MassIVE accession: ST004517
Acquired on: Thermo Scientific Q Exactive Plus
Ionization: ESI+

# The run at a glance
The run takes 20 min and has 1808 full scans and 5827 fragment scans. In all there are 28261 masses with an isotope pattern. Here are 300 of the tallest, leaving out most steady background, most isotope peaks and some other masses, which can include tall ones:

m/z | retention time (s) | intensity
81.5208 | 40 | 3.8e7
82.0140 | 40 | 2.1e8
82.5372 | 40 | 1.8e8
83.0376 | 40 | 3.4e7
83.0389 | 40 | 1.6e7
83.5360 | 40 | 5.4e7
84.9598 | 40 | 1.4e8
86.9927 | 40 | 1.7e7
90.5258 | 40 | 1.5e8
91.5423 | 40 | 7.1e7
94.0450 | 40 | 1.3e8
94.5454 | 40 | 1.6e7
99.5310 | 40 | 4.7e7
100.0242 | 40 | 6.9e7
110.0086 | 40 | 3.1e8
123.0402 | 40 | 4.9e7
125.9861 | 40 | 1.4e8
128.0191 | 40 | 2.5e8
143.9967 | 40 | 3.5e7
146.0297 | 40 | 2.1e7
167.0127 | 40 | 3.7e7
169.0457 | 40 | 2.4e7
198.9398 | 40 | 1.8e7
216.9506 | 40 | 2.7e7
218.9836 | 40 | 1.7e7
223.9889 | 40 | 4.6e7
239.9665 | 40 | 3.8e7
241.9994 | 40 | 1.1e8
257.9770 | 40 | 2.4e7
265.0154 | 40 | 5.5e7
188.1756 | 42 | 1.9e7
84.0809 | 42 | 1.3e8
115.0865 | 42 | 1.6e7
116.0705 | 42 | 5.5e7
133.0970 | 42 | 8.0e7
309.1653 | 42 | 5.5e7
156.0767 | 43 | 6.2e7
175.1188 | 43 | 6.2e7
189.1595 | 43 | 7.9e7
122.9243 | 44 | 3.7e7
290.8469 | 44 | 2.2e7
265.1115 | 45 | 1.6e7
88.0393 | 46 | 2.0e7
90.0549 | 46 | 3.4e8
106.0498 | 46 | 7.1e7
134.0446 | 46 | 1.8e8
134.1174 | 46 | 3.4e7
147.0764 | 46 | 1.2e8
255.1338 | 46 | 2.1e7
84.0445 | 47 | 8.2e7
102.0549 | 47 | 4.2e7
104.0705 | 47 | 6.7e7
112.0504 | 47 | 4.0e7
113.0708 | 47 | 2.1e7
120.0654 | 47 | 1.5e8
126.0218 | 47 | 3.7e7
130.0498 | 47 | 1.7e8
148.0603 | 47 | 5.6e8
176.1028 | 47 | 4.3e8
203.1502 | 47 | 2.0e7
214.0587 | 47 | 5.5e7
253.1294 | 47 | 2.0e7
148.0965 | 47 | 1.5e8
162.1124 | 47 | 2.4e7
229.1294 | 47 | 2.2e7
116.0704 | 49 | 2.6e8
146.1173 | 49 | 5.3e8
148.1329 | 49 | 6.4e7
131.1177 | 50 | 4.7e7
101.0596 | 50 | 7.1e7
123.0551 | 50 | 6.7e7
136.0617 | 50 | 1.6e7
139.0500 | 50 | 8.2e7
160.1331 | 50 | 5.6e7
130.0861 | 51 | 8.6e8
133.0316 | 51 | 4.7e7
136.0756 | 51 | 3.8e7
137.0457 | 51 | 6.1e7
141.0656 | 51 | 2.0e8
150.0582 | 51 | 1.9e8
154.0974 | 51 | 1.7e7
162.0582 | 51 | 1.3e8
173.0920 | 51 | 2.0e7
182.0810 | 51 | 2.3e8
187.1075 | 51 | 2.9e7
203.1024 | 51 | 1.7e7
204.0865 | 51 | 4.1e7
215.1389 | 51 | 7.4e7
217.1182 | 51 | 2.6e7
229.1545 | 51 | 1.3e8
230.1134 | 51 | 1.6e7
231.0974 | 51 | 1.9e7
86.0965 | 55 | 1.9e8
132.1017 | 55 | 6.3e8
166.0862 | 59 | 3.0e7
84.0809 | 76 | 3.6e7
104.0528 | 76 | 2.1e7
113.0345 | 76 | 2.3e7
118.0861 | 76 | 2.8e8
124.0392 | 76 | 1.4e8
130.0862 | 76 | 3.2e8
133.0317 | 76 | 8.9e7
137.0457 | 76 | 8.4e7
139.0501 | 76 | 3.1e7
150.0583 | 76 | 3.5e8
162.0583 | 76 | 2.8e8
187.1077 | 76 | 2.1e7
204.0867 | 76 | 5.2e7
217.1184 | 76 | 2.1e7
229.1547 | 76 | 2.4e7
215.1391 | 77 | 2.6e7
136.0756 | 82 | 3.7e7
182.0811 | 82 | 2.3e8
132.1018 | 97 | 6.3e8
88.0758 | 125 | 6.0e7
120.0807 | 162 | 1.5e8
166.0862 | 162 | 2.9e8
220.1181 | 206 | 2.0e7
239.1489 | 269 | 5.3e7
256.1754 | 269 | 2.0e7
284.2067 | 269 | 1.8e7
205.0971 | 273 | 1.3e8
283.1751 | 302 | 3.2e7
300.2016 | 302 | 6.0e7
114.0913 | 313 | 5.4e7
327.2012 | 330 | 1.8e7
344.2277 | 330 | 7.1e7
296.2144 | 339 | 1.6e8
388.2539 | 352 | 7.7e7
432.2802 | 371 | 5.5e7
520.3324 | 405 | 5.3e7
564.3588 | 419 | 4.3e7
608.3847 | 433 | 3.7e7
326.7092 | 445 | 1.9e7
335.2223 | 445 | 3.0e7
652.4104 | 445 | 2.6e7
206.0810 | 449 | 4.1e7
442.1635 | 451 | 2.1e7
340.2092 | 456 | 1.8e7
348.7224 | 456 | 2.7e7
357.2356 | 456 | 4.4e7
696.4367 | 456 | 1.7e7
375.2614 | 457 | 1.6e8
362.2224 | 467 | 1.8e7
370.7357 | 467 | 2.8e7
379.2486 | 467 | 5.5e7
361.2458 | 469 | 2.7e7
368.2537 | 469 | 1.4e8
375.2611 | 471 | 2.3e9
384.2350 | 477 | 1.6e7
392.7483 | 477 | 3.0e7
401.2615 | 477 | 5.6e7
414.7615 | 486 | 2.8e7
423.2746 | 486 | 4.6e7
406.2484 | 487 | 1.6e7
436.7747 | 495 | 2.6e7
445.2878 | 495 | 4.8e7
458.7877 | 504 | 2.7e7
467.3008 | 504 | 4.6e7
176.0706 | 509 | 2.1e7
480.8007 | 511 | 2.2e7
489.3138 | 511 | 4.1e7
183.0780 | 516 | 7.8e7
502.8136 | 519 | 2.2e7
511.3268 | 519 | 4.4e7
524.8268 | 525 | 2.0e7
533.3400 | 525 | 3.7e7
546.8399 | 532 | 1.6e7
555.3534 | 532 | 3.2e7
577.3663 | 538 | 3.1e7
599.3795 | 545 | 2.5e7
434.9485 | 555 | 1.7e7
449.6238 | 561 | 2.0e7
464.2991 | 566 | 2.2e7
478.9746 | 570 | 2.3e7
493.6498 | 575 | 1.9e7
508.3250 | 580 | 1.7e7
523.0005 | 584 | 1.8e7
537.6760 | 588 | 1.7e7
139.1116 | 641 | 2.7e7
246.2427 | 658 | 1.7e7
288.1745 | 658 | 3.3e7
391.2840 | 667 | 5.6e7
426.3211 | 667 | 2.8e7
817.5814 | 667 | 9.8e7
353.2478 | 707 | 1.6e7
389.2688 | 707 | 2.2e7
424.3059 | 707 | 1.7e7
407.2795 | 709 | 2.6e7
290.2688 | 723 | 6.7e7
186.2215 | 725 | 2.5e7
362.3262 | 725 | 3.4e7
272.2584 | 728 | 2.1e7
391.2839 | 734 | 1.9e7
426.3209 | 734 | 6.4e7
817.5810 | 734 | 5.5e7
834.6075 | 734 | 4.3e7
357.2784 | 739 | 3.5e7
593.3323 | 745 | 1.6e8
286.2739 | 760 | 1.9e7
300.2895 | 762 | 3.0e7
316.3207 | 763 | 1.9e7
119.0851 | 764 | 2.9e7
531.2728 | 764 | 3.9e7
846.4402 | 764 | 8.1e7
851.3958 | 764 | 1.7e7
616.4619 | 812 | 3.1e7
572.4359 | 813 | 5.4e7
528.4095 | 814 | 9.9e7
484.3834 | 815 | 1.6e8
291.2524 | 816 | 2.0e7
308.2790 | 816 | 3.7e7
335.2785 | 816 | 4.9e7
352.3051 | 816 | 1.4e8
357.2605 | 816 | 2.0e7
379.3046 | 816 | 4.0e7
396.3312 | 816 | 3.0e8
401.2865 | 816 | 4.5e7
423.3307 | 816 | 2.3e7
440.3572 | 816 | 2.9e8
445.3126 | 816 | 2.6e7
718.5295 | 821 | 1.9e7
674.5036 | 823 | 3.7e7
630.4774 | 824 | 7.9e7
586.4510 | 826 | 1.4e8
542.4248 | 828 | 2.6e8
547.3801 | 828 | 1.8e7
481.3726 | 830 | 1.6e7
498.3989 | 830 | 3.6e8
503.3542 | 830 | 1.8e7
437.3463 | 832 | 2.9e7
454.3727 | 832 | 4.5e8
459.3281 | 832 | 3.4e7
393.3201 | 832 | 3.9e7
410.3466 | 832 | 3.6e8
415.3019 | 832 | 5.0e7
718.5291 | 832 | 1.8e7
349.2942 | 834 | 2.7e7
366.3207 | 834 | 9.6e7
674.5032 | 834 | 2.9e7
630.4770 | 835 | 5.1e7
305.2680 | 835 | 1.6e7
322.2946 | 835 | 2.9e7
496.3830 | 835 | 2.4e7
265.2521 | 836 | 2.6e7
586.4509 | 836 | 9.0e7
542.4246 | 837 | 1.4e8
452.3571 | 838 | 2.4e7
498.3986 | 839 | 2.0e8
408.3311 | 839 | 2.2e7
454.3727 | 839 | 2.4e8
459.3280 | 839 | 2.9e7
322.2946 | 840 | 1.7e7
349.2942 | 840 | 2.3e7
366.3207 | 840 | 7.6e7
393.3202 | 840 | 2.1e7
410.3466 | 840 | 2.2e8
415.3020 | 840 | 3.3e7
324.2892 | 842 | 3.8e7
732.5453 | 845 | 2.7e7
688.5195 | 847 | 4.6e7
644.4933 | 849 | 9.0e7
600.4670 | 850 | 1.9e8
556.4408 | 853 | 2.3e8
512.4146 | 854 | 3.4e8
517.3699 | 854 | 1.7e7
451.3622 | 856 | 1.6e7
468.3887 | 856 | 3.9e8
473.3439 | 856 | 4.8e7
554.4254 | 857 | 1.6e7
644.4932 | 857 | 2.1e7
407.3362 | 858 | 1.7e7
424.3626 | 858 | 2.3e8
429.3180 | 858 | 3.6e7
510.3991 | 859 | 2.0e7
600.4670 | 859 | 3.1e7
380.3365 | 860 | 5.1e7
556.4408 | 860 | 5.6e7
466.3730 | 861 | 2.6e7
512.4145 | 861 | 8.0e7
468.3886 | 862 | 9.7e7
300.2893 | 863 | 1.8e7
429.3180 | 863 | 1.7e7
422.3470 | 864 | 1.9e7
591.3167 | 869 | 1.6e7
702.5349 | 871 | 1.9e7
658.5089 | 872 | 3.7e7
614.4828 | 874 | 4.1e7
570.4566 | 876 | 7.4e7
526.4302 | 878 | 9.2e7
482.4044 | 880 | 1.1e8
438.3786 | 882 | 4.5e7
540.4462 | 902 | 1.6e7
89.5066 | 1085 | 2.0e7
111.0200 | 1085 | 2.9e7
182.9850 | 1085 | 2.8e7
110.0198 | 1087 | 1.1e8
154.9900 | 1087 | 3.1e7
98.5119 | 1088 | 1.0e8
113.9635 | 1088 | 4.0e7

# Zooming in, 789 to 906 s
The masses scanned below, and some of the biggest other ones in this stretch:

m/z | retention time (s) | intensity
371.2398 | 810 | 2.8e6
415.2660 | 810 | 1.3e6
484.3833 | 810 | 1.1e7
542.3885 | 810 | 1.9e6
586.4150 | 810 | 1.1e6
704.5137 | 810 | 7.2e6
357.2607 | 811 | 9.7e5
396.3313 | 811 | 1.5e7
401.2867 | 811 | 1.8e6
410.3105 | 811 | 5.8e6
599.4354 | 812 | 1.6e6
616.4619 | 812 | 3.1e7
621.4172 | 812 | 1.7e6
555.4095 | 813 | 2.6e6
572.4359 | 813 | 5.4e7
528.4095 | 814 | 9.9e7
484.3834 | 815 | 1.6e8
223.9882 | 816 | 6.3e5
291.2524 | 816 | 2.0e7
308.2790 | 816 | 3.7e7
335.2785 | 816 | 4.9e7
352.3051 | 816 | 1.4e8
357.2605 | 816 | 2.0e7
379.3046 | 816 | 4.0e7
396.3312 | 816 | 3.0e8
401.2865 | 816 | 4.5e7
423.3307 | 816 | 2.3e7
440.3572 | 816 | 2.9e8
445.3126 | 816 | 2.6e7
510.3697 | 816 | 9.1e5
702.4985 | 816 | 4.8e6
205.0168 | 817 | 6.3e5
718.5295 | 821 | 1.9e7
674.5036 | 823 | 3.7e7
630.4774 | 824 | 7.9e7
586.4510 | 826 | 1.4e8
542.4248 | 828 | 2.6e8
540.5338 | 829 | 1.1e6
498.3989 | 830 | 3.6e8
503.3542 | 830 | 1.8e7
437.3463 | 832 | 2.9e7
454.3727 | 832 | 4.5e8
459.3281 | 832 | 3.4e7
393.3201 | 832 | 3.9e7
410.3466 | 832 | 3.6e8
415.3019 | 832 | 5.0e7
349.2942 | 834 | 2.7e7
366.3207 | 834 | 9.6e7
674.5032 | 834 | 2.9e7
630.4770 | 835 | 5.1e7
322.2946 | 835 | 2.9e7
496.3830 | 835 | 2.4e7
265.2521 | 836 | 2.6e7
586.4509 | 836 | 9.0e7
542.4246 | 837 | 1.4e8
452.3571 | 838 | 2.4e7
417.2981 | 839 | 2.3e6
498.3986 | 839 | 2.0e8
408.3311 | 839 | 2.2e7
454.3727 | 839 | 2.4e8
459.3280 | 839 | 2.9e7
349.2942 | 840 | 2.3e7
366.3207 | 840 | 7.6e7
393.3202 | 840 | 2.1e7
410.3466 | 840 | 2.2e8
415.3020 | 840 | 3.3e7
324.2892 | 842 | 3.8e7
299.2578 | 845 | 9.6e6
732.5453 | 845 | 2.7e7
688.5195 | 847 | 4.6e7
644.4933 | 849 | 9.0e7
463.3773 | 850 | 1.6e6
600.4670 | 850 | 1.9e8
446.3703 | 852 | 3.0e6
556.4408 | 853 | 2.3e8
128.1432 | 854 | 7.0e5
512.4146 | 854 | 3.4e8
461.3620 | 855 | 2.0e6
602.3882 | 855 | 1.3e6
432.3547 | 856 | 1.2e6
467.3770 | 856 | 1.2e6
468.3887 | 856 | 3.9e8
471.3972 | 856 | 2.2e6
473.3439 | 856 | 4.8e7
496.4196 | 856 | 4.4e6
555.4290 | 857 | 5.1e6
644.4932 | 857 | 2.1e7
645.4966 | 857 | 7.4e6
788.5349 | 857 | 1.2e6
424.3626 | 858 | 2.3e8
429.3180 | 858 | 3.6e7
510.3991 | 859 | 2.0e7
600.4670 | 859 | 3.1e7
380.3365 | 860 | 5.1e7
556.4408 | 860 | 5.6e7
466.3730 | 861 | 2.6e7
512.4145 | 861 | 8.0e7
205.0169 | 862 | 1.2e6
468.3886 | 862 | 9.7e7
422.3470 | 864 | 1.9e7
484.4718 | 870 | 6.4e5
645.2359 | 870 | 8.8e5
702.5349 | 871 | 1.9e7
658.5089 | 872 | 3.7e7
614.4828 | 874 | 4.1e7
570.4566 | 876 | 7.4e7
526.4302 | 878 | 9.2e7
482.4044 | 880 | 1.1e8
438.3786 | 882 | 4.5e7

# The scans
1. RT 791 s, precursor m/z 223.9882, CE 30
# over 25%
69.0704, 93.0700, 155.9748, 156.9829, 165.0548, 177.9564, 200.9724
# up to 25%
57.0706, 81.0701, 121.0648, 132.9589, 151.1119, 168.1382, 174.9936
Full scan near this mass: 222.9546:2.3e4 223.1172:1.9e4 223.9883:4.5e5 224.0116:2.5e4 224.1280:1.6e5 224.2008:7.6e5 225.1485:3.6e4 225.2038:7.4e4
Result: Reads as inorganic or metal-containing ion. Estimated probability 0.80. The spectrum may be mixed.

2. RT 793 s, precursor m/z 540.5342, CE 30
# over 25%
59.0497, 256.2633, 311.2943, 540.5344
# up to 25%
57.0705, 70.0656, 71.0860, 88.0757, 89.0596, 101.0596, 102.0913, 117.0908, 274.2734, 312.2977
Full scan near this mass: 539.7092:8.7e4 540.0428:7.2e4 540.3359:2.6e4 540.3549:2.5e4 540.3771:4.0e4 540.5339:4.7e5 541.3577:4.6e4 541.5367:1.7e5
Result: Ion formula C34H70NO3+; adduct and structure open. Estimated probability 0.98.
Peak formulas, by exact mass:
  57.0705 = C4H9+
  59.0497 = C3H7O+
  70.0656 = C4H8N+
  71.0860 = C5H11+
  88.0757 = C4H10NO+
  101.0596 = C5H9O2+
  102.0913 = C5H12NO+
  117.0908 = C6H13O2+
  256.2633 = C16H34NO+
  274.2734 = C16H36NO2+
  311.2943 = C20H39O2+
  540.5344 = C34H70NO3+ precursor
Structure candidates for C34H69NO3 [M+H]+, most likely first:
  0.14 2-[dodecyl(2-hydroxyethyl)amino]ethyl octadecanoate, CCCCCCCCCCCCCCCCCC(=O)OCCN(CCO)CCCCCCCCCCCC
  0.86 none of these

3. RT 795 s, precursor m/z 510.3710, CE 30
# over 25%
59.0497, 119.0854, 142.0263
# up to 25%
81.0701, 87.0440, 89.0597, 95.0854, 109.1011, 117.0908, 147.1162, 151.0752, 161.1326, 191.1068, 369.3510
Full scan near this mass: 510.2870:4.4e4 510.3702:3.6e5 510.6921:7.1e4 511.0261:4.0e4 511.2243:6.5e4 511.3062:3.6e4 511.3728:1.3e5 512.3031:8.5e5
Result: [M+H]+ of C29H52NO4P; a weak lead is CC(C)CCCC(C)C1CCC2C3CC=C4CC(OP(=O)(O)OCCN)CCC4(C)C3CCC12C or something close to it. Estimated probability 0.54. Class: Steroids and steroid derivatives.
Peak formulas, by exact mass:
  59.0497 = C3H7O+
  81.0701 = C6H9+
  95.0854 = C7H11+
  109.1011 = C8H13+
  119.0854 = C9H11+
  142.0263 = C2H9NO4P+
  147.1162 = C11H15+
  161.1326 = C12H17+
  369.3510 = C27H45+

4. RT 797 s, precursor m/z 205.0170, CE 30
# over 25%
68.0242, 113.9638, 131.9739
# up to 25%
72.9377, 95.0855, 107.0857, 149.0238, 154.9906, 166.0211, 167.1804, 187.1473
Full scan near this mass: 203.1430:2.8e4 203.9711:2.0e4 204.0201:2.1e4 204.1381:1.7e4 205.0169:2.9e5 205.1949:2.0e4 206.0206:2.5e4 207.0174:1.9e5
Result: Reads as inorganic or metal-containing ion. Estimated probability 0.80.

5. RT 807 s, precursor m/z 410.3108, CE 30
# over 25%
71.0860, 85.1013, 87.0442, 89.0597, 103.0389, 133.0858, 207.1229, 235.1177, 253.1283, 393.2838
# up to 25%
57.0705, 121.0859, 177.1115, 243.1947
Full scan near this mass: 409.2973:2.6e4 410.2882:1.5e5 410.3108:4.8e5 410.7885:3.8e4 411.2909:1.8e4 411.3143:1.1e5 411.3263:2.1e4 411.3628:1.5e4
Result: [M+NH4]+ of C20H40O7; a weak lead is 2-[2-[2-[2-(2-decoxyethoxy)ethoxy]ethoxy]ethoxy]acetic acid, CCCCCCCCCCOCCOCCOCCOCCOCC(=O)O or something close to it. Estimated probability 0.55. Class: Carboxylic acids and derivatives.
Peak formulas, by exact mass:
  57.0705 = C4H9+
  71.0860 = C5H11+
  85.1013 = C6H13+
  87.0442 = C4H7O2+
  89.0597 = C4H9O2+
  103.0389 = C4H7O3+
  121.0859 = C5H13O3+
  177.1115 = C8H17O4+
  207.1229 = C9H19O5+
  253.1283 = C10H21O7+
  393.2838 = C20H41O7+ loss of NH3

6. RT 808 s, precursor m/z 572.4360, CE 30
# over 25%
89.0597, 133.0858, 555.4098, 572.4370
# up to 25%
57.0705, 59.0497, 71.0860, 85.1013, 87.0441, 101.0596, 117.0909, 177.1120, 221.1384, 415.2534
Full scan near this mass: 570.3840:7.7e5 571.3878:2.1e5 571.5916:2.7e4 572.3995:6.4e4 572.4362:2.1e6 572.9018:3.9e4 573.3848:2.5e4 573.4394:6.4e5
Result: [M+NH4]+ of C28H58O10; a weak lead is CCCCCCCCCCOCCOCCOCCOCCOCCOCCOCCOCCOCCO or something close to it. Estimated probability 0.52. Class: Organooxygen compounds.
Peak formulas, by exact mass:
  57.0705 = C4H9+
  59.0497 = C3H7O+
  71.0860 = C5H11+
  85.1013 = C6H13+
  87.0441 = C4H7O2+
  89.0597 = C4H9O2+
  101.0596 = C5H9O2+
  117.0909 = C6H13O2+
  177.1120 = C8H17O4+
  221.1384 = C10H21O5+
  415.2534 = C18H39O10+
  555.4098 = C28H59O10+ loss of NH3
  572.4370 = C28H62NO10+ precursor

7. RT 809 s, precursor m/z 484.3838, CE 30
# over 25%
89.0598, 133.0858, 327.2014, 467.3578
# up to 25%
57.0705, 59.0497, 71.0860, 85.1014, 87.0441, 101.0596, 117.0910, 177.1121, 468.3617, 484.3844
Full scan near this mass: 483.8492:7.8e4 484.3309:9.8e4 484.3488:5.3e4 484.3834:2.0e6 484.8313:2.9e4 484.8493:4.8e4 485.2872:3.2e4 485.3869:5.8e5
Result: [M+NH4]+ of C24H50O8; a weak lead is CCCCCCCCCCOCCOCCOCCOCCOCCOCCOCCO or something close to it. Estimated probability 0.66. Class: Organooxygen compounds.
Peak formulas, by exact mass:
  57.0705 = C4H9+
  59.0497 = C3H7O+
  71.0860 = C5H11+
  85.1014 = C6H13+
  87.0441 = C4H7O2+
  89.0598 = C4H9O2+
  101.0596 = C5H9O2+
  117.0910 = C6H13O2+
  177.1121 = C8H17O4+
  327.2014 = C14H31O8+
  467.3578 = C24H51O8+ loss of NH3
  484.3844 = C24H54NO8+ precursor

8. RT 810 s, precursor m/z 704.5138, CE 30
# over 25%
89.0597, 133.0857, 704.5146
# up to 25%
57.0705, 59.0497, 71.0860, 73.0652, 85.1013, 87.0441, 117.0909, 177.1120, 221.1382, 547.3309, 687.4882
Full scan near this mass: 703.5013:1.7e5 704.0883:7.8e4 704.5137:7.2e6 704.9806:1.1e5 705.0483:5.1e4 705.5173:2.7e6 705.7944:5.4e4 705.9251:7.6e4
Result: [M+NH4]+ of C34H70O13; a weak lead is CCCCCCCCCCOCCOCCOCCOCCOCCOCCOCCOCCOCCOCCOCCOCCO or something close to it. Estimated probability 0.52. Class: Organooxygen compounds.
Peak formulas, by exact mass:
  57.0705 = C4H9+
  59.0497 = C3H7O+
  71.0860 = C5H11+
  73.0652 = C4H9O+
  85.1013 = C6H13+
  87.0441 = C4H7O2+
  89.0597 = C4H9O2+
  117.0909 = C6H13O2+
  177.1120 = C8H17O4+
  547.3309 = C24H51O13+
  687.4882 = C34H71O13+ loss of NH3
  704.5146 = C34H74NO13+ precursor

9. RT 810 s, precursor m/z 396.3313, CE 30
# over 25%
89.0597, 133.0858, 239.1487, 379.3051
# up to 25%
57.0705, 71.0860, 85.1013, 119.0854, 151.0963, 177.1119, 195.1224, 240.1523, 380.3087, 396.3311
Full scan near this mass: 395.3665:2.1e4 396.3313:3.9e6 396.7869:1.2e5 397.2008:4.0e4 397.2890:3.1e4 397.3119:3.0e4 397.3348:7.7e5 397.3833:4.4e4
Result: [M+NH4]+ of C20H42O6; a weak lead is 2-[2-[2-[2-(2-decoxyethoxy)ethoxy]ethoxy]ethoxy]ethanol, CCCCCCCCCCOCCOCCOCCOCCOCCO or something close to it. Estimated probability 0.55. Class: Organooxygen compounds.
Peak formulas, by exact mass:
  57.0705 = C4H9+
  71.0860 = C5H11+
  85.1013 = C6H13+
  89.0597 = C4H9O2+
  119.0854 = C9H11+
  151.0963 = C6H15O4+
  177.1119 = C8H17O4+
  239.1487 = C10H23O6+
  379.3051 = C20H43O6+ loss of NH3
  396.3311 = C20H46NO6+ precursor

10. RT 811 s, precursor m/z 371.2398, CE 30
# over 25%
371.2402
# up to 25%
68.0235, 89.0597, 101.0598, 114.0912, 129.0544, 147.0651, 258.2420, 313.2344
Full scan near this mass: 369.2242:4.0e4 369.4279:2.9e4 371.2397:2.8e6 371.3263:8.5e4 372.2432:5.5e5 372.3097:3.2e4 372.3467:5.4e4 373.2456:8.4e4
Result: Best ion formula, uncertain: C18H36NaO6+. A better scan would help confirm this. Estimated probability 0.76.
Peak formulas, by exact mass:
  89.0597 = C4H9O2+
  101.0598 = C5H9O2+
  129.0544 = C6H9O3+
  147.0651 = C6H11O4+
  313.2344 = C16H34NaO4+ loss of C2H2O2
  371.2402 = C18H36NaO6+ precursor

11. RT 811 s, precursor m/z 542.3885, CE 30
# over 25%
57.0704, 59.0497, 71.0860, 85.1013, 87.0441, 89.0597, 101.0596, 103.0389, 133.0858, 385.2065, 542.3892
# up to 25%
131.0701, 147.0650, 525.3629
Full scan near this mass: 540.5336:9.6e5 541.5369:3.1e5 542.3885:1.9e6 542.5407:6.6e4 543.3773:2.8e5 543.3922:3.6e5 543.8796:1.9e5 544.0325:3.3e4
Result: Likely CCCCCCCCCCOCCOCCOCCOCCOCCOCCOCCOCC(=O)O or a close isomer (C26H52O10, [M+NH4]+). Estimated probability 0.75. Class: Carboxylic acids and derivatives.
Peak formulas, by exact mass:
  57.0704 = C4H9+
  59.0497 = C3H7O+
  71.0860 = C5H11+
  85.1013 = C6H13+
  87.0441 = C4H7O2+
  89.0597 = C4H9O2+
  101.0596 = C5H9O2+
  103.0389 = C4H7O3+
  131.0701 = C6H11O3+
  147.0650 = C6H11O4+
  385.2065 = C16H33O10+
  525.3629 = C26H53O10+ loss of NH3
  542.3892 = C26H56NO10+ precursor

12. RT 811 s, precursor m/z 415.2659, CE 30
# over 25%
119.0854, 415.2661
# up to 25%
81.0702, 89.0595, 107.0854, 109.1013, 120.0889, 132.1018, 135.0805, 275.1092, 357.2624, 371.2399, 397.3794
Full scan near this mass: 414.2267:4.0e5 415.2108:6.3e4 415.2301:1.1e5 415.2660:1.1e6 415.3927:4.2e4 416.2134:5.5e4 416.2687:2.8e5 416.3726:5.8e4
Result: Appears at about the same time as scan 5, and together they fit one molecule, C20H40O7, as [M+NH4]+ there and [M+Na]+ here. [M+Na]+ of C20H40O7; a weak lead is 2-[2-[2-[2-(2-decoxyethoxy)ethoxy]ethoxy]ethoxy]acetic acid, CCCCCCCCCCOCCOCCOCCOCCOCC(=O)O or something close to it. Estimated probability 0.68.
Peak formulas, by exact mass:
  119.0854 = C9H11+
  135.0805 = C9H11O+
  415.2661 = C20H40NaO7+ precursor

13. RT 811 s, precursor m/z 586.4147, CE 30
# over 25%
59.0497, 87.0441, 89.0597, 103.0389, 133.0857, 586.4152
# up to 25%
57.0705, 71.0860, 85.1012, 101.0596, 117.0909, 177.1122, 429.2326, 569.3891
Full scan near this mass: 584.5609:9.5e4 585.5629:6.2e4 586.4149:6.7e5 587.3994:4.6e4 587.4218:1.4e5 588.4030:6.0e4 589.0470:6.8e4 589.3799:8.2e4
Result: [M+NH4]+ of C28H56O11; a weak lead is CCCCCCCCCCOCCOCCOCCOCCOCCOCCOCCOCCOCC(=O)O or something close to it. Estimated probability 0.66. Class: Carboxylic acids and derivatives.
Peak formulas, by exact mass:
  57.0705 = C4H9+
  59.0497 = C3H7O+
  71.0860 = C5H11+
  85.1012 = C6H13+
  87.0441 = C4H7O2+
  89.0597 = C4H9O2+
  101.0596 = C5H9O2+
  103.0389 = C4H7O3+
  117.0909 = C6H13O2+
  177.1122 = C8H17O4+
  429.2326 = C18H37O11+
  569.3891 = C28H57O11+ loss of NH3
  586.4152 = C28H60NO11+ precursor

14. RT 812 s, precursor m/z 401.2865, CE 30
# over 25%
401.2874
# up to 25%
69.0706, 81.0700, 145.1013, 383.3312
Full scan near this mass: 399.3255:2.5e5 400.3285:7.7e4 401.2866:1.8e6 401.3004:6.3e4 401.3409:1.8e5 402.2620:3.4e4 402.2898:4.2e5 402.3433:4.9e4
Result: Comes out with scan 9, and the two masses fit one molecule, C20H42O6, as [M+NH4]+ there and [M+Na]+ here. The ion is then C20H42NaO6+.

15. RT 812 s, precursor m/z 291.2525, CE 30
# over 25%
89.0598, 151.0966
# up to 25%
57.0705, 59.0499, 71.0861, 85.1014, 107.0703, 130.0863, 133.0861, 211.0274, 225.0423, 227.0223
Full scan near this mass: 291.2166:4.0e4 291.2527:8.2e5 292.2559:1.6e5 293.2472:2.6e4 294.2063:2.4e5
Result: Likely 2-[2-(2-decoxyethoxy)ethoxy]ethanol, CCCCCCCCCCOCCOCCOCCO or a close isomer (C16H34O4, [M+H]+). Estimated probability 0.72. Class: Organooxygen compounds.
Peak formulas, by exact mass:
  57.0705 = C4H9+
  71.0861 = C5H11+
  85.1014 = C6H13+
  107.0703 = C4H11O3+
  151.0966 = C6H15O4+

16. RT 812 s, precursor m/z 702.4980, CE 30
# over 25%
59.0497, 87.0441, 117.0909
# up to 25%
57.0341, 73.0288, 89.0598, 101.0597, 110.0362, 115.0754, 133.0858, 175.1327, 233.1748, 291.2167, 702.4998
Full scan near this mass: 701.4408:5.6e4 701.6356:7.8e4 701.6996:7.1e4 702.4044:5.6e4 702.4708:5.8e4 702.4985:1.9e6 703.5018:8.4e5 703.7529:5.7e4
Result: Ranked ion formulas (unconfirmed): C38H72NO8S+, score 0.69. If C38H72NO8S+: fragments: 233.1748 C12H25O4+, 175.1327 C9H19O3+, 117.0909 C6H13O2+, 115.0754 C6H11O2+, 87.0441 C4H7O2+, 59.0497 C3H7O+, 57.0341 C3H5O+.

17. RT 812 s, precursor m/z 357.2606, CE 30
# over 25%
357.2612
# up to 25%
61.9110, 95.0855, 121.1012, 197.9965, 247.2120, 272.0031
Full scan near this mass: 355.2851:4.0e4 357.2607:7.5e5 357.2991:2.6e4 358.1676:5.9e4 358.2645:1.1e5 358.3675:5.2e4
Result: Ion formula C18H38NaO5+; adduct and structure open. This ion alone may not settle the call.

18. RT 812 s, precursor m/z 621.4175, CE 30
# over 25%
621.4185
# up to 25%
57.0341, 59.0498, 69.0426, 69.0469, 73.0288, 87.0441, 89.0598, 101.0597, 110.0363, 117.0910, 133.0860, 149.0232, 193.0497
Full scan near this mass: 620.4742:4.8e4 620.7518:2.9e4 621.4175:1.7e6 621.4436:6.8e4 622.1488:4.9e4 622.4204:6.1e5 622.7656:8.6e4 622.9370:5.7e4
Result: [M+Na]+ of C30H62O11; a weak lead is CCCCCCCCCCOCCOCCOCCOCCOCCOCCOCCOCCOCCOCCO or something close to it. Estimated probability 0.55. Class: Organooxygen compounds. This ion alone may not settle the call.
Peak formulas, by exact mass:
  57.0341 = C3H5O+
  59.0498 = C3H7O+
  73.0288 = C3H5O2+
  87.0441 = C4H7O2+
  89.0598 = C4H9O2+
  101.0597 = C5H9O2+
  110.0363 = C6H6O2+•
  117.0910 = C6H13O2+
  149.0232 = C8H5O3+
  193.0497 = C10H9O4+
  621.4185 = C30H62NaO11+ precursor

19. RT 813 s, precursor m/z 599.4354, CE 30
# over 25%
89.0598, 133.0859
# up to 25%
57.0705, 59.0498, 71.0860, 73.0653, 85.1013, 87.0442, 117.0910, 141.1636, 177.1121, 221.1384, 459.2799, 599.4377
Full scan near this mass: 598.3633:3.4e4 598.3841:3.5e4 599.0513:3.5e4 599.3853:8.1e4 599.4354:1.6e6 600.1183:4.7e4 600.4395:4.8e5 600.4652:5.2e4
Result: Appears at about the same time as scan 18, and together they fit one molecule, C30H62O11, as [M+Na]+ there and [M+H]+ here. [M+H]+ of C30H62O11; a weak lead is CCCCCCCCCCOCCOCCOCCOCCOCCOCCOCCOCCOCCOCCO or something close to it. Estimated probability 0.59. Class: Organooxygen compounds.
Peak formulas, by exact mass:
  57.0705 = C4H9+
  59.0498 = C3H7O+
  71.0860 = C5H11+
  73.0653 = C4H9O+
  85.1013 = C6H13+
  87.0442 = C4H7O2+
  89.0598 = C4H9O2+
  117.0910 = C6H13O2+
  141.1636 = C10H21+
  177.1121 = C8H17O4+
  221.1384 = C10H21O5+
  459.2799 = C20H43O11+
  599.4377 = C30H63O11+ precursor

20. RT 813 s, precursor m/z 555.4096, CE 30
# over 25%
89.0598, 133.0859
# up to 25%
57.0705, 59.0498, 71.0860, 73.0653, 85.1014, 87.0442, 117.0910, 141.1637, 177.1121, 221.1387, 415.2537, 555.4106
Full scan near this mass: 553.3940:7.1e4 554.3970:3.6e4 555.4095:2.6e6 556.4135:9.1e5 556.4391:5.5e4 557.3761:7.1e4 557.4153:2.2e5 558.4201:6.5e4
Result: Comes out with scan 6, and the two masses fit one molecule, C28H58O10, as [M+NH4]+ there and [M+H]+ here. [M+H]+ of C28H58O10; a weak lead is CCCCCCCCCCOCCOCCOCCOCCOCCOCCOCCOCCOCCO or something close to it. Estimated probability 0.51. Class: Organooxygen compounds.
Peak formulas, by exact mass:
  57.0705 = C4H9+
  71.0860 = C5H11+
  85.1014 = C6H13+
  87.0442 = C4H7O2+
  89.0598 = C4H9O2+
  141.1637 = C10H21+
  177.1121 = C8H17O4+
  221.1387 = C10H21O5+
  415.2537 = C18H39O10+
  555.4106 = C28H59O10+ precursor

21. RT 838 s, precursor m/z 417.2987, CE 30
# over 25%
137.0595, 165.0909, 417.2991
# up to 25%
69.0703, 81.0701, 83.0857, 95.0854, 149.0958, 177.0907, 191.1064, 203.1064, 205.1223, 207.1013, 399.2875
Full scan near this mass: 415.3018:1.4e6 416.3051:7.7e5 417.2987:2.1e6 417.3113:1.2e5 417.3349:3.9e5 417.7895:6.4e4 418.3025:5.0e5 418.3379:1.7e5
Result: Best ion formula, uncertain: C26H41O4+. Estimated probability 0.76.
Peak formulas, by exact mass:
  69.0703 = C5H9+
  81.0701 = C6H9+
  83.0857 = C6H11+
  95.0854 = C7H11+
  137.0595 = C8H9O2+
  149.0958 = C10H13O+
  165.0909 = C10H13O2+
  177.0907 = C11H13O2+
  191.1064 = C12H15O2+
  203.1064 = C13H15O2+
  205.1223 = C13H17O2+
  207.1013 = C12H15O3+
  417.2991 = C26H41O4+ precursor

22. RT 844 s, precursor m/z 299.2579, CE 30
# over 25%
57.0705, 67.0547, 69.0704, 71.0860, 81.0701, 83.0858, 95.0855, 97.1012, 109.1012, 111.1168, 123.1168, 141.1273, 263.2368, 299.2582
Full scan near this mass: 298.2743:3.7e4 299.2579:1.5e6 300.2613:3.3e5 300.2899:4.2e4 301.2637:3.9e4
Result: C18H35O3+; most likely C18H34O3 as [M+H]+. No structure assigned. Estimated probability 0.83. Class: Fatty Acyls.
Peak formulas, by exact mass:
  57.0705 = C4H9+
  67.0547 = C5H7+
  69.0704 = C5H9+
  71.0860 = C5H11+
  81.0701 = C6H9+
  83.0858 = C6H11+
  95.0855 = C7H11+
  97.1012 = C7H13+
  109.1012 = C8H13+
  111.1168 = C8H15+
  123.1168 = C9H15+
  141.1273 = C9H17O+
  263.2368 = C18H31O+ loss of 2 H2O
  299.2582 = C18H35O3+ precursor

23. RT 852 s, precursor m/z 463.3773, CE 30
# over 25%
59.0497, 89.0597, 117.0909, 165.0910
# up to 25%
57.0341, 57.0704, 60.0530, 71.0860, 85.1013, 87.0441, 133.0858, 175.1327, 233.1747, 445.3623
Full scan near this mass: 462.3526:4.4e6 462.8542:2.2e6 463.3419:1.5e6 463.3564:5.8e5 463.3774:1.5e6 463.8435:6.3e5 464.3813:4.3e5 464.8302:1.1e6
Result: Best ion formula, uncertain: C29H51O4+. Estimated probability 0.55. The spectrum may be mixed.
Peak formulas, by exact mass:
  57.0341 = C3H5O+
  57.0704 = C4H9+
  59.0497 = C3H7O+
  71.0860 = C5H11+
  85.1013 = C6H13+
  87.0441 = C4H7O2+
  117.0909 = C6H13O2+
  165.0910 = C10H13O2+
  175.1327 = C9H19O3+
  233.1747 = C12H25O4+

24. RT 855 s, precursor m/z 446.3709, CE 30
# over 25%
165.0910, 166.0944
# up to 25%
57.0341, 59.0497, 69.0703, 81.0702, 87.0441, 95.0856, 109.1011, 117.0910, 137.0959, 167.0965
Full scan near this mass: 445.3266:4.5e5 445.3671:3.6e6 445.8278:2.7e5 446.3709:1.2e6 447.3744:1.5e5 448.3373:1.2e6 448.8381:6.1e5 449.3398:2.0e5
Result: C29H49O3+; most likely C29H48O3 as [M+H]+. No structure assigned. Estimated probability 0.85. Class: Prenol lipids. What was isolated is the M+1 isotope of that ion.

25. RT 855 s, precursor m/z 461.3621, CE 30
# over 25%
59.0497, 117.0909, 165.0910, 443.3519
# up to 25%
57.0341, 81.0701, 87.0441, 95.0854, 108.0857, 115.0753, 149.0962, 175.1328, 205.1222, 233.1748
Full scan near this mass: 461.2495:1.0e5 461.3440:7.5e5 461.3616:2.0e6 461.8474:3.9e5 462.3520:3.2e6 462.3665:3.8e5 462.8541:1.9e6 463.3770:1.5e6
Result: Best ion formula, uncertain: C29H49O4+. This spectrum alone may not be enough to confirm it. Estimated probability 0.84.
Peak formulas, by exact mass:
  57.0341 = C3H5O+
  59.0497 = C3H7O+
  81.0701 = C6H9+
  87.0441 = C4H7O2+
  95.0854 = C7H11+
  115.0753 = C6H11O2+
  117.0909 = C6H13O2+
  149.0962 = C10H13O+
  165.0910 = C10H13O2+
  175.1328 = C9H19O3+
  205.1222 = C13H17O2+
  233.1748 = C12H25O4+
  443.3519 = C29H47O3+ loss of H2O

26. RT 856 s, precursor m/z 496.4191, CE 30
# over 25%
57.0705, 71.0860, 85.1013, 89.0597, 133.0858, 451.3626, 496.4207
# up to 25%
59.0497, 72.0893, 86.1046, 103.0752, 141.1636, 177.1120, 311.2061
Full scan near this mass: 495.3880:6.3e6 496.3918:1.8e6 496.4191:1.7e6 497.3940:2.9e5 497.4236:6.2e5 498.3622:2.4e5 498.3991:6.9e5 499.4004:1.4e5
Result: C26H58NO7+; most likely C26H54O7 as [M+NH4]+. No structure assigned. Estimated probability 0.75. The spectrum may be mixed.
Peak formulas, by exact mass:
  57.0705 = C4H9+
  59.0497 = C3H7O+
  71.0860 = C5H11+
  85.1013 = C6H13+
  103.0752 = C5H11O2+
  141.1636 = C10H21+
  311.2061 = C14H31O7+
  451.3626 = C24H51O7+ loss of C2H7N
  496.4207 = C26H58NO7+ precursor
Structure candidates for C26H54O7 [M+NH4]+, most likely first:
  0.06 3,6,9,12,15,18-Hexaoxadotriacontan-1-ol, CCCCCCCCCCCCCCOCCOCCOCCOCCOCCOCCO
  0.04 CCCCCCCCCCCCCOCCOCCOCCOCCOCCOCCOC
  0.90 none of these

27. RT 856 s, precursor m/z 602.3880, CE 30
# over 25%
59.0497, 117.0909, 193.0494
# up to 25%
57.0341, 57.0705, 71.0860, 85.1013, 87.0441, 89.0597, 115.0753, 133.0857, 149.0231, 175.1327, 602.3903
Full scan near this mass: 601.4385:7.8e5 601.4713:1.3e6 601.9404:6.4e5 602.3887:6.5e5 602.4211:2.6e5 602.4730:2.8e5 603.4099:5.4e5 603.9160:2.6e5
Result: Fragments with one fitting formula: 117.0909 C6H13O2+, 115.0753 C6H11O2+, 89.0597 C4H9O2+, 87.0441 C4H7O2+, 85.1013 C6H13+, 71.0860 C5H11+, 59.0497 C3H7O+, 57.0705 C4H9+, 57.0341 C3H5O+. Possible markers: 89.0597 (polyethylene glycol unit). The spectrum may be mixed.

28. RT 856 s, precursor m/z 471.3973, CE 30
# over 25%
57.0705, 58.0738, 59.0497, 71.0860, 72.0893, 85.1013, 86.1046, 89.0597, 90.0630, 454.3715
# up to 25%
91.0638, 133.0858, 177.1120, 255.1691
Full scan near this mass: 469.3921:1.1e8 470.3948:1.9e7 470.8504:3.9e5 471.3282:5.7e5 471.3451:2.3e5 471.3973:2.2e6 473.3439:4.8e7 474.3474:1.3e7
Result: Precursor loses NH3 to 454.3715. Fragments with one fitting formula: 89.0597 C4H9O2+, 85.1013 C6H13+, 71.0860 C5H11+, 59.0497 C3H7O+, 57.0705 C4H9+. Possible markers: 89.0597 (polyethylene glycol unit).

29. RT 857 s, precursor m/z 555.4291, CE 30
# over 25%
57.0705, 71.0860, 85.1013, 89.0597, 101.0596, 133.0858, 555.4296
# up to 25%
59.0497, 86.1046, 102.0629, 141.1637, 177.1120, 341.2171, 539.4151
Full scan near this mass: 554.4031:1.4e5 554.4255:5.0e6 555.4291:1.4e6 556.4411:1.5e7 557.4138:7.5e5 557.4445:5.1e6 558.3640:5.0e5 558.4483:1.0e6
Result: Best ion formula, uncertain: C28H60NO9+. What was isolated is the M+1 isotope of that ion. Estimated probability 0.69.

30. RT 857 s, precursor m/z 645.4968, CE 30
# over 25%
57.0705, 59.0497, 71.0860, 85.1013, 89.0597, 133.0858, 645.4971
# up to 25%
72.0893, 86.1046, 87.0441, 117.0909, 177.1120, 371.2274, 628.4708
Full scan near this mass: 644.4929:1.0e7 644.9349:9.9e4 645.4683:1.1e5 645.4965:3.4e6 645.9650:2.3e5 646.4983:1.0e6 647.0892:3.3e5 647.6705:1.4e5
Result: C32H70NO11+; most likely C32H66O11 as [M+NH4]+. No structure assigned. Estimated probability 0.90. Class: Organooxygen compounds. What was isolated is the M+1 isotope of that ion.

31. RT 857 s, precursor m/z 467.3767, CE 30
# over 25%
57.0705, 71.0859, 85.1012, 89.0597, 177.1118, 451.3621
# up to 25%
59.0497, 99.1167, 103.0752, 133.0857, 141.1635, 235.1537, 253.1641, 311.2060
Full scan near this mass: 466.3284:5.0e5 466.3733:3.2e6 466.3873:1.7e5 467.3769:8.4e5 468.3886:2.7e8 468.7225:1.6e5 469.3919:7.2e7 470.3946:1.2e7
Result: Fragments with one fitting formula: 141.1635 C10H21+, 103.0752 C5H11O2+, 99.1167 C7H15+, 89.0597 C4H9O2+, 85.1012 C6H13+, 71.0859 C5H11+, 59.0497 C3H7O+, 57.0705 C4H9+. Possible markers: 89.0597 (polyethylene glycol unit).

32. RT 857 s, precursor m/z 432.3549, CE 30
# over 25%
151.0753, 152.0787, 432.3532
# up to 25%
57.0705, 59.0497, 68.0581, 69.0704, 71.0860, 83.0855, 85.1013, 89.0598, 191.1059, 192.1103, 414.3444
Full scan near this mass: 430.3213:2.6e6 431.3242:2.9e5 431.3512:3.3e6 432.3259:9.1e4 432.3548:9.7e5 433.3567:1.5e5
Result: C28H47O3+; most likely C28H46O3 as [M+H]+. No structure assigned. Estimated probability 0.79. Class: Prenol lipids. What was isolated is the M+1 isotope of that ion.

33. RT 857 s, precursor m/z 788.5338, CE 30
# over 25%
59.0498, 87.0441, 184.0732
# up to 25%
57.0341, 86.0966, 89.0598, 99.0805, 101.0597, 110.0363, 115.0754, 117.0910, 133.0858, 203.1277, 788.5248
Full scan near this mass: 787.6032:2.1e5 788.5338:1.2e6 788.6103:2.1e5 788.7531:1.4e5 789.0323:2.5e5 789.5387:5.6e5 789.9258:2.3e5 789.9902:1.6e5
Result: Fragments with one fitting formula: 117.0910 C6H13O2+, 115.0754 C6H11O2+, 89.0598 C4H9O2+, 87.0441 C4H7O2+, 59.0498 C3H7O+.

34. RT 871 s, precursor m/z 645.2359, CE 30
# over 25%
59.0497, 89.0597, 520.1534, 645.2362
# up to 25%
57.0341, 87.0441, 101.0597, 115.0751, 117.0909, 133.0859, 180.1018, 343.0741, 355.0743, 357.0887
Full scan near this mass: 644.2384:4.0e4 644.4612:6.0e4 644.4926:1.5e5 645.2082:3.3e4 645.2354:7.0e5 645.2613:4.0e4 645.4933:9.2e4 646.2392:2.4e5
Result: Fragments with one fitting formula: 117.0909 C6H13O2+, 115.0751 C6H11O2+, 101.0597 C5H9O2+, 89.0597 C4H9O2+, 87.0441 C4H7O2+, 59.0497 C3H7O+, 57.0341 C3H5O+. Possible markers: 89.0597 (polyethylene glycol unit).

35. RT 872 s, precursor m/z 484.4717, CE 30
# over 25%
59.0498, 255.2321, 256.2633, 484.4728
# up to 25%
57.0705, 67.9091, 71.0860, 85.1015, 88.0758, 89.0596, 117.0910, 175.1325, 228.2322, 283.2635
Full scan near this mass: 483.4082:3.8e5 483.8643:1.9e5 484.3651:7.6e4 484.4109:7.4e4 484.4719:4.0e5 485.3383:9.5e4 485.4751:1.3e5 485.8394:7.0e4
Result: Best ion formula, uncertain: C30H62NO3+. Estimated probability 0.66. The spectrum may be mixed.
Peak formulas, by exact mass:
  57.0705 = C4H9+
  59.0498 = C3H7O+
  71.0860 = C5H11+
  85.1015 = C6H13+
  88.0758 = C4H10NO+
  117.0910 = C6H13O2+
  175.1325 = C9H19O3+
  228.2322 = C14H30NO+
  255.2321 = C16H31O2+
  256.2633 = C16H34NO+
  283.2635 = C18H35O2+
  484.4728 = C30H62NO3+ precursor

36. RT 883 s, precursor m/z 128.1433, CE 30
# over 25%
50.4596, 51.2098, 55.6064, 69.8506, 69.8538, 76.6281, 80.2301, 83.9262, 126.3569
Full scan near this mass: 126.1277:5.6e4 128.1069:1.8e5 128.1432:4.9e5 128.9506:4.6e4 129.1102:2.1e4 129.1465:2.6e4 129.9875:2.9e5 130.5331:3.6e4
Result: Best ion formula, uncertain: C8H18N+. A better scan would help confirm this. Some main peaks are unassigned, so the spectrum may be mixed.

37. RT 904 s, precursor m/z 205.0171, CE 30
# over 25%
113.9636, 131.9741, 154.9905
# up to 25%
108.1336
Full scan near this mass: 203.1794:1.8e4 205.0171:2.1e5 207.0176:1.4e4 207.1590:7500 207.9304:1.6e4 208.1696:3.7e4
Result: Reads as inorganic or metal-containing ion. Estimated probability 0.80.

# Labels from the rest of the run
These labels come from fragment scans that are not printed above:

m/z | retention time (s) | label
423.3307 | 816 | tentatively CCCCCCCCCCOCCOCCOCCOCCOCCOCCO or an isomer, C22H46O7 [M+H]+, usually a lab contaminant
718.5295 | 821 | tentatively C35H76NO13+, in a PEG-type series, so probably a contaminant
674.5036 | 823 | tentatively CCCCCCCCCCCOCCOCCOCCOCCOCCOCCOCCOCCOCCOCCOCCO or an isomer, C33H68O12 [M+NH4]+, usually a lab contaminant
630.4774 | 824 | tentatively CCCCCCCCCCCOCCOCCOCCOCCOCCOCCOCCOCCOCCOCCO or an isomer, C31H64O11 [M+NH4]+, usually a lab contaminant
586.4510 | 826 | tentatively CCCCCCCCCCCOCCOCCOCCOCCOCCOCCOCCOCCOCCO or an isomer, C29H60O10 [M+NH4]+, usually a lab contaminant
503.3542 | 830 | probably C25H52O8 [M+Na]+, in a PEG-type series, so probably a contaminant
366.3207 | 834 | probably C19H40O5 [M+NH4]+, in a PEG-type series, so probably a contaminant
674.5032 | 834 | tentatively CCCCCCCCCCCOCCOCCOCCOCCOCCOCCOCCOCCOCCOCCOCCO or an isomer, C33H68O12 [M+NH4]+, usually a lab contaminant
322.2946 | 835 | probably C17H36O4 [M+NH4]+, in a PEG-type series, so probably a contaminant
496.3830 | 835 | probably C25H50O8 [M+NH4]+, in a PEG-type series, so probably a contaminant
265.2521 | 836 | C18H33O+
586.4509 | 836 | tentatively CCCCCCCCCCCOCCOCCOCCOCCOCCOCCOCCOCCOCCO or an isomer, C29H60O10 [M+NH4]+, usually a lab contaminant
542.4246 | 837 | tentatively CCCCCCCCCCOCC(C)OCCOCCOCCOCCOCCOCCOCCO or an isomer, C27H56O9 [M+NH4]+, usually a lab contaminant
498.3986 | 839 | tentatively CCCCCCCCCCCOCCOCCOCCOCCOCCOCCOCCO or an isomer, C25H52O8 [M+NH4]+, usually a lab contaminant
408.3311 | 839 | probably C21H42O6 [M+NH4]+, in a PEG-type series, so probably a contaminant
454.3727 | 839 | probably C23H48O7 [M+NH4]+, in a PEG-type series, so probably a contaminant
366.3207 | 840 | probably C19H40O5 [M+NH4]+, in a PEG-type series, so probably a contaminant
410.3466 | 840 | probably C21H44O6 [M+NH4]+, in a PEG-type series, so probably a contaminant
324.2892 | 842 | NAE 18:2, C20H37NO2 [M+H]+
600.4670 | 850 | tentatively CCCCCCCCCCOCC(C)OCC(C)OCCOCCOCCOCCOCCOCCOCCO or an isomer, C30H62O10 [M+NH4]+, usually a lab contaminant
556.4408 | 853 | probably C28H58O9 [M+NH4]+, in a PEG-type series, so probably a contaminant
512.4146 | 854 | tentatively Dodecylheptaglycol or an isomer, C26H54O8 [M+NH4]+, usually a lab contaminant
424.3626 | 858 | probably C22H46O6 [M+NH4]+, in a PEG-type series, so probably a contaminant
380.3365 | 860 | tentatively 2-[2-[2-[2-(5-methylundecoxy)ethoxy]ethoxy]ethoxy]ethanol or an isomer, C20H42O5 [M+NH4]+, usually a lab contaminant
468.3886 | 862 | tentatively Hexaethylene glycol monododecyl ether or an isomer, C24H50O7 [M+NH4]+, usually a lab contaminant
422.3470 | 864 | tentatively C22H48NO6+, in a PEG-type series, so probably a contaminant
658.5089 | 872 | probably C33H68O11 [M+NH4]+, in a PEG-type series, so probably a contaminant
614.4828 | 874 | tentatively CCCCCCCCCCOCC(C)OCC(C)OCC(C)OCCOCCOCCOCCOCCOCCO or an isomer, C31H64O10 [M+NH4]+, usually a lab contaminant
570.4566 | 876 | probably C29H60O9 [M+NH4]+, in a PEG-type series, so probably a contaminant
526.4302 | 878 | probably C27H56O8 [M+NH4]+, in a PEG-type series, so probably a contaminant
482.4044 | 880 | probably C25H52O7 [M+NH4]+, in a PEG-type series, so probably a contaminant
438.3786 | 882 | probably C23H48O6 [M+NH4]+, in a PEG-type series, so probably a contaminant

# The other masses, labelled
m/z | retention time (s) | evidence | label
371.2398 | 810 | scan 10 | tentatively C18H36NaO6+
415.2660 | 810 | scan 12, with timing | probably [M+Na]+ of the molecule that gives 410.3105 (C20H40O7), usually a lab contaminant
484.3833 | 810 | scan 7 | tentatively CCCCCCCCCCOCCOCCOCCOCCOCCOCCOCCO or an isomer, C24H50O8 [M+NH4]+, usually a lab contaminant
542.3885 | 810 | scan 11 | likely CCCCCCCCCCOCCOCCOCCOCCOCCOCCOCCOCC(=O)O or an isomer, C26H52O10 [M+NH4]+, usually a lab contaminant
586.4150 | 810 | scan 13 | tentatively CCCCCCCCCCOCCOCCOCCOCCOCCOCCOCCOCCOCC(=O)O or an isomer, C28H56O11 [M+NH4]+, usually a lab contaminant
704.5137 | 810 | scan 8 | tentatively CCCCCCCCCCOCCOCCOCCOCCOCCOCCOCCOCCOCCOCCOCCOCCO or an isomer, C34H70O13 [M+NH4]+, usually a lab contaminant
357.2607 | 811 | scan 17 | probably C18H38NaO5+
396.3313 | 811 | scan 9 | tentatively 2-[2-[2-[2-(2-decoxyethoxy)ethoxy]ethoxy]ethoxy]ethanol or an isomer, C20H42O6 [M+NH4]+, usually a lab contaminant
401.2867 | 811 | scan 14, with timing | probably [M+Na]+ of the molecule that gives 396.3313 (C20H42O6), usually a lab contaminant
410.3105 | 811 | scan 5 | tentatively 2-[2-[2-[2-(2-decoxyethoxy)ethoxy]ethoxy]ethoxy]acetic acid or an isomer, C20H40O7 [M+NH4]+, usually a lab contaminant
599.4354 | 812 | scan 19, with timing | probably [M+H]+ of the molecule that gives 621.4172 (tentatively CCCCCCCCCCOCCOCCOCCOCCOCCOCCOCCOCCOCCOCCO or an isomer), usually a lab contaminant
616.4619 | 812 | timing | probably [M+NH4]+ of the molecule that gives 621.4172 (tentatively CCCCCCCCCCOCCOCCOCCOCCOCCOCCOCCOCCOCCOCCO or an isomer), usually a lab contaminant
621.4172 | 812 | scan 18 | tentatively CCCCCCCCCCOCCOCCOCCOCCOCCOCCOCCOCCOCCOCCO or an isomer, C30H62O11 [M+Na]+, usually a lab contaminant
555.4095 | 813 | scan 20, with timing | probably [M+H]+ of the molecule that gives 572.4359 (tentatively CCCCCCCCCCOCCOCCOCCOCCOCCOCCOCCOCCOCCO or an isomer), usually a lab contaminant
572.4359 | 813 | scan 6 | tentatively CCCCCCCCCCOCCOCCOCCOCCOCCOCCOCCOCCOCCO or an isomer, C28H58O10 [M+NH4]+, usually a lab contaminant
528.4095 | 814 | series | probably a PEG-type polymer or detergent, one of a series 44.026 Da apart in neutral mass
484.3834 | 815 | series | probably a PEG-type polymer or detergent, one of a series 44.026 Da apart in neutral mass
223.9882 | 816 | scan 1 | probably an inorganic or metal-containing ion
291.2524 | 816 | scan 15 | likely 2-[2-(2-decoxyethoxy)ethoxy]ethanol or an isomer, C16H34O4 [M+H]+, usually a lab contaminant
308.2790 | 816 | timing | probably [M+NH4]+ of the molecule that gives 291.2524 (likely 2-[2-(2-decoxyethoxy)ethoxy]ethanol or an isomer), usually a lab contaminant
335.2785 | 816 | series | probably a PEG-type polymer or detergent, one of a series 44.026 Da apart in neutral mass
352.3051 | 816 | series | probably a PEG-type polymer or detergent, one of a series 44.026 Da apart in neutral mass
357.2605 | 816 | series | probably a PEG-type polymer or detergent, one of a series 44.026 Da apart in neutral mass
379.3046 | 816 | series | probably a PEG-type polymer or detergent, one of a series 44.026 Da apart in neutral mass
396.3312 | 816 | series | probably a PEG-type polymer or detergent, one of a series 44.026 Da apart in neutral mass
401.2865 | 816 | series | probably a PEG-type polymer or detergent, one of a series 44.026 Da apart in neutral mass
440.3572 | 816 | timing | probably [M+NH4]+ of the molecule that gives 423.3307 (tentatively CCCCCCCCCCOCCOCCOCCOCCOCCOCCO or an isomer), usually a lab contaminant
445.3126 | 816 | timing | probably [M+Na]+ of the molecule that gives 423.3307 (tentatively CCCCCCCCCCOCCOCCOCCOCCOCCOCCO or an isomer), usually a lab contaminant
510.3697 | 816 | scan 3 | tentatively CC(C)CCCC(C)C1CCC2C3CC=C4CC(OP(=O)(O)OCCN)CCC4(C)C3CCC12C or an isomer, C29H52NO4P [M+H]+
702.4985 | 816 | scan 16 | no label
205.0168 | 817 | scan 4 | probably an inorganic or metal-containing ion
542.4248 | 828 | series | probably a PEG-type polymer or detergent, one of a series 44.026 Da apart in neutral mass
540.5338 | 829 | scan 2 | C34H70NO3+
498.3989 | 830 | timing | probably [M+NH4]+ of the molecule that gives 503.3542 (C25H52O8), in a PEG-type series, so probably a contaminant
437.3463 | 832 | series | probably a PEG-type polymer or detergent, one of a series 44.026 Da apart in neutral mass
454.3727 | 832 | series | probably a PEG-type polymer or detergent, one of a series 44.026 Da apart in neutral mass
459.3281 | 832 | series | probably a PEG-type polymer or detergent, one of a series 44.026 Da apart in neutral mass
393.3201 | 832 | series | probably a PEG-type polymer or detergent, one of a series 44.026 Da apart in neutral mass
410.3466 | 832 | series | probably a PEG-type polymer or detergent, one of a series 44.026 Da apart in neutral mass
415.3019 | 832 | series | probably a PEG-type polymer or detergent, one of a series 44.026 Da apart in neutral mass
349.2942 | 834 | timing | probably [M+H]+ of the molecule that gives 366.3207 (C19H40O5), in a PEG-type series, so probably a contaminant
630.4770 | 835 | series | probably a PEG-type polymer or detergent, one of a series 44.026 Da apart in neutral mass
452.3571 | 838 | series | probably a PEG-type polymer or detergent, one of a series 44.026 Da apart in neutral mass
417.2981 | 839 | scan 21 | tentatively C26H41O4+
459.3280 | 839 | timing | probably [M+Na]+ of the molecule that gives 454.3727 (C23H48O7), in a PEG-type series, so probably a contaminant
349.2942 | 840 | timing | probably [M+H]+ of the molecule that gives 366.3207 (C19H40O5), in a PEG-type series, so probably a contaminant
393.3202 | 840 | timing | probably [M+H]+ of the molecule that gives 410.3466 (C21H44O6), in a PEG-type series, so probably a contaminant
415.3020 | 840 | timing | probably [M+Na]+ of the molecule that gives 410.3466 (C21H44O6), in a PEG-type series, so probably a contaminant
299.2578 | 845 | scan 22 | probably C18H34O3 [M+H]+
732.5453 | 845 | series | probably a PEG-type polymer or detergent, one of a series 44.026 Da apart in neutral mass
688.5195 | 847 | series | probably a PEG-type polymer or detergent, one of a series 44.026 Da apart in neutral mass
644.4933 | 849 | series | probably a PEG-type polymer or detergent, one of a series 44.026 Da apart in neutral mass
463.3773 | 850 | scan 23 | tentatively C29H51O4+ (the spectrum may be mixed)
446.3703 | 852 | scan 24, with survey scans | probably an isotope peak of 445.3668
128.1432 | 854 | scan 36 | tentatively C8H18N+ (the spectrum may be mixed)
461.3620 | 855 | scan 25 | tentatively C29H49O4+
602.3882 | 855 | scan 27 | no label
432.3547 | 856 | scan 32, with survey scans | probably an isotope peak of 431.3511
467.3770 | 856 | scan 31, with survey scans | probably an isotope peak of 466.3733
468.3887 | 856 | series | probably a PEG-type polymer or detergent, one of a series 44.026 Da apart in neutral mass
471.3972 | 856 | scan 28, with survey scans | probably an isotope peak of 468.3887
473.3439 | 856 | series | probably a PEG-type polymer or detergent, one of a series 44.026 Da apart in neutral mass
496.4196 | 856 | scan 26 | probably C26H54O7 [M+NH4]+ (the spectrum may be mixed)
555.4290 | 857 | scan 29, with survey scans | probably an isotope peak of 554.4254
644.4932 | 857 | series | probably a PEG-type polymer or detergent, one of a series 44.026 Da apart in neutral mass
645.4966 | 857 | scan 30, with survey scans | probably an isotope peak of 644.4932
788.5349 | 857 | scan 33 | no label
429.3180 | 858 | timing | probably [M+Na]+ of the molecule that gives 424.3626 (C22H46O6), in a PEG-type series, so probably a contaminant
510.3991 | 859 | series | probably a PEG-type polymer or detergent, one of a series 44.026 Da apart in neutral mass
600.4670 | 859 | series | probably a PEG-type polymer or detergent, one of a series 44.026 Da apart in neutral mass
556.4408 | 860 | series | probably a PEG-type polymer or detergent, one of a series 44.026 Da apart in neutral mass
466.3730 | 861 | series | probably a PEG-type polymer or detergent, one of a series 44.026 Da apart in neutral mass
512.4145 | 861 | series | probably a PEG-type polymer or detergent, one of a series 44.026 Da apart in neutral mass
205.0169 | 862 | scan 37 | probably an inorganic or metal-containing ion
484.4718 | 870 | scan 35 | tentatively C30H62NO3+ (the spectrum may be mixed)
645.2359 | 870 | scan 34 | no label
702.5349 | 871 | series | probably a PEG-type polymer or detergent, one of a series 44.026 Da apart in neutral mass

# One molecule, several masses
- At 811 s, 2 masses probably come from one molecule, tentatively 2-[2-[2-[2-(2-decoxyethoxy)ethoxy]ethoxy]ethoxy]ethanol or an isomer (C20H42O6), usually a lab contaminant: 396.3313 [M+NH4]+ and 401.2867 [M+Na]+.
- At 811 s, 2 masses probably come from one molecule, tentatively 2-[2-[2-[2-(2-decoxyethoxy)ethoxy]ethoxy]ethoxy]acetic acid or an isomer (C20H40O7), usually a lab contaminant: 410.3105 [M+NH4]+ and 415.2660 [M+Na]+.
- At 812 s, 3 masses probably come from one molecule, tentatively CCCCCCCCCCOCCOCCOCCOCCOCCOCCOCCOCCOCCOCCO or an isomer (C30H62O11), usually a lab contaminant: 621.4172 [M+Na]+, 599.4354 [M+H]+ and 616.4619 [M+NH4]+.
- At 813 s, 2 masses probably come from one molecule, tentatively CCCCCCCCCCOCCOCCOCCOCCOCCOCCOCCOCCOCCO or an isomer (C28H58O10), usually a lab contaminant: 572.4359 [M+NH4]+ and 555.4095 [M+H]+.
- At 816 s, 2 masses probably come from one molecule, likely 2-[2-(2-decoxyethoxy)ethoxy]ethanol or an isomer (C16H34O4), usually a lab contaminant: 291.2524 [M+H]+ and 308.2790 [M+NH4]+.
- At 816 s, 3 masses probably come from one molecule, tentatively CCCCCCCCCCOCCOCCOCCOCCOCCOCCO or an isomer (C22H46O7), usually a lab contaminant: 423.3307 [M+H]+, 445.3126 [M+Na]+ and 440.3572 [M+NH4]+.
- At 830 s, 2 masses probably come from one molecule, C25H52O8, in a PEG-type series, so probably a contaminant: 503.3542 [M+Na]+ and 498.3989 [M+NH4]+.
- At 834 s, 2 masses probably come from one molecule, C19H40O5, in a PEG-type series, so probably a contaminant: 366.3207 [M+NH4]+ and 349.2942 [M+H]+.
- At 839 s, 2 masses probably come from one molecule, C23H48O7, in a PEG-type series, so probably a contaminant: 454.3727 [M+NH4]+ and 459.3280 [M+Na]+.
- At 840 s, 3 masses probably come from one molecule, C21H44O6, in a PEG-type series, so probably a contaminant: 410.3466 [M+NH4]+, 393.3202 [M+H]+ and 415.3020 [M+Na]+.
- At 840 s, 2 masses probably come from one molecule, C19H40O5, in a PEG-type series, so probably a contaminant: 366.3207 [M+NH4]+ and 349.2942 [M+H]+.
- At 858 s, 2 masses probably come from one molecule, C22H46O6, in a PEG-type series, so probably a contaminant: 424.3626 [M+NH4]+ and 429.3180 [M+Na]+.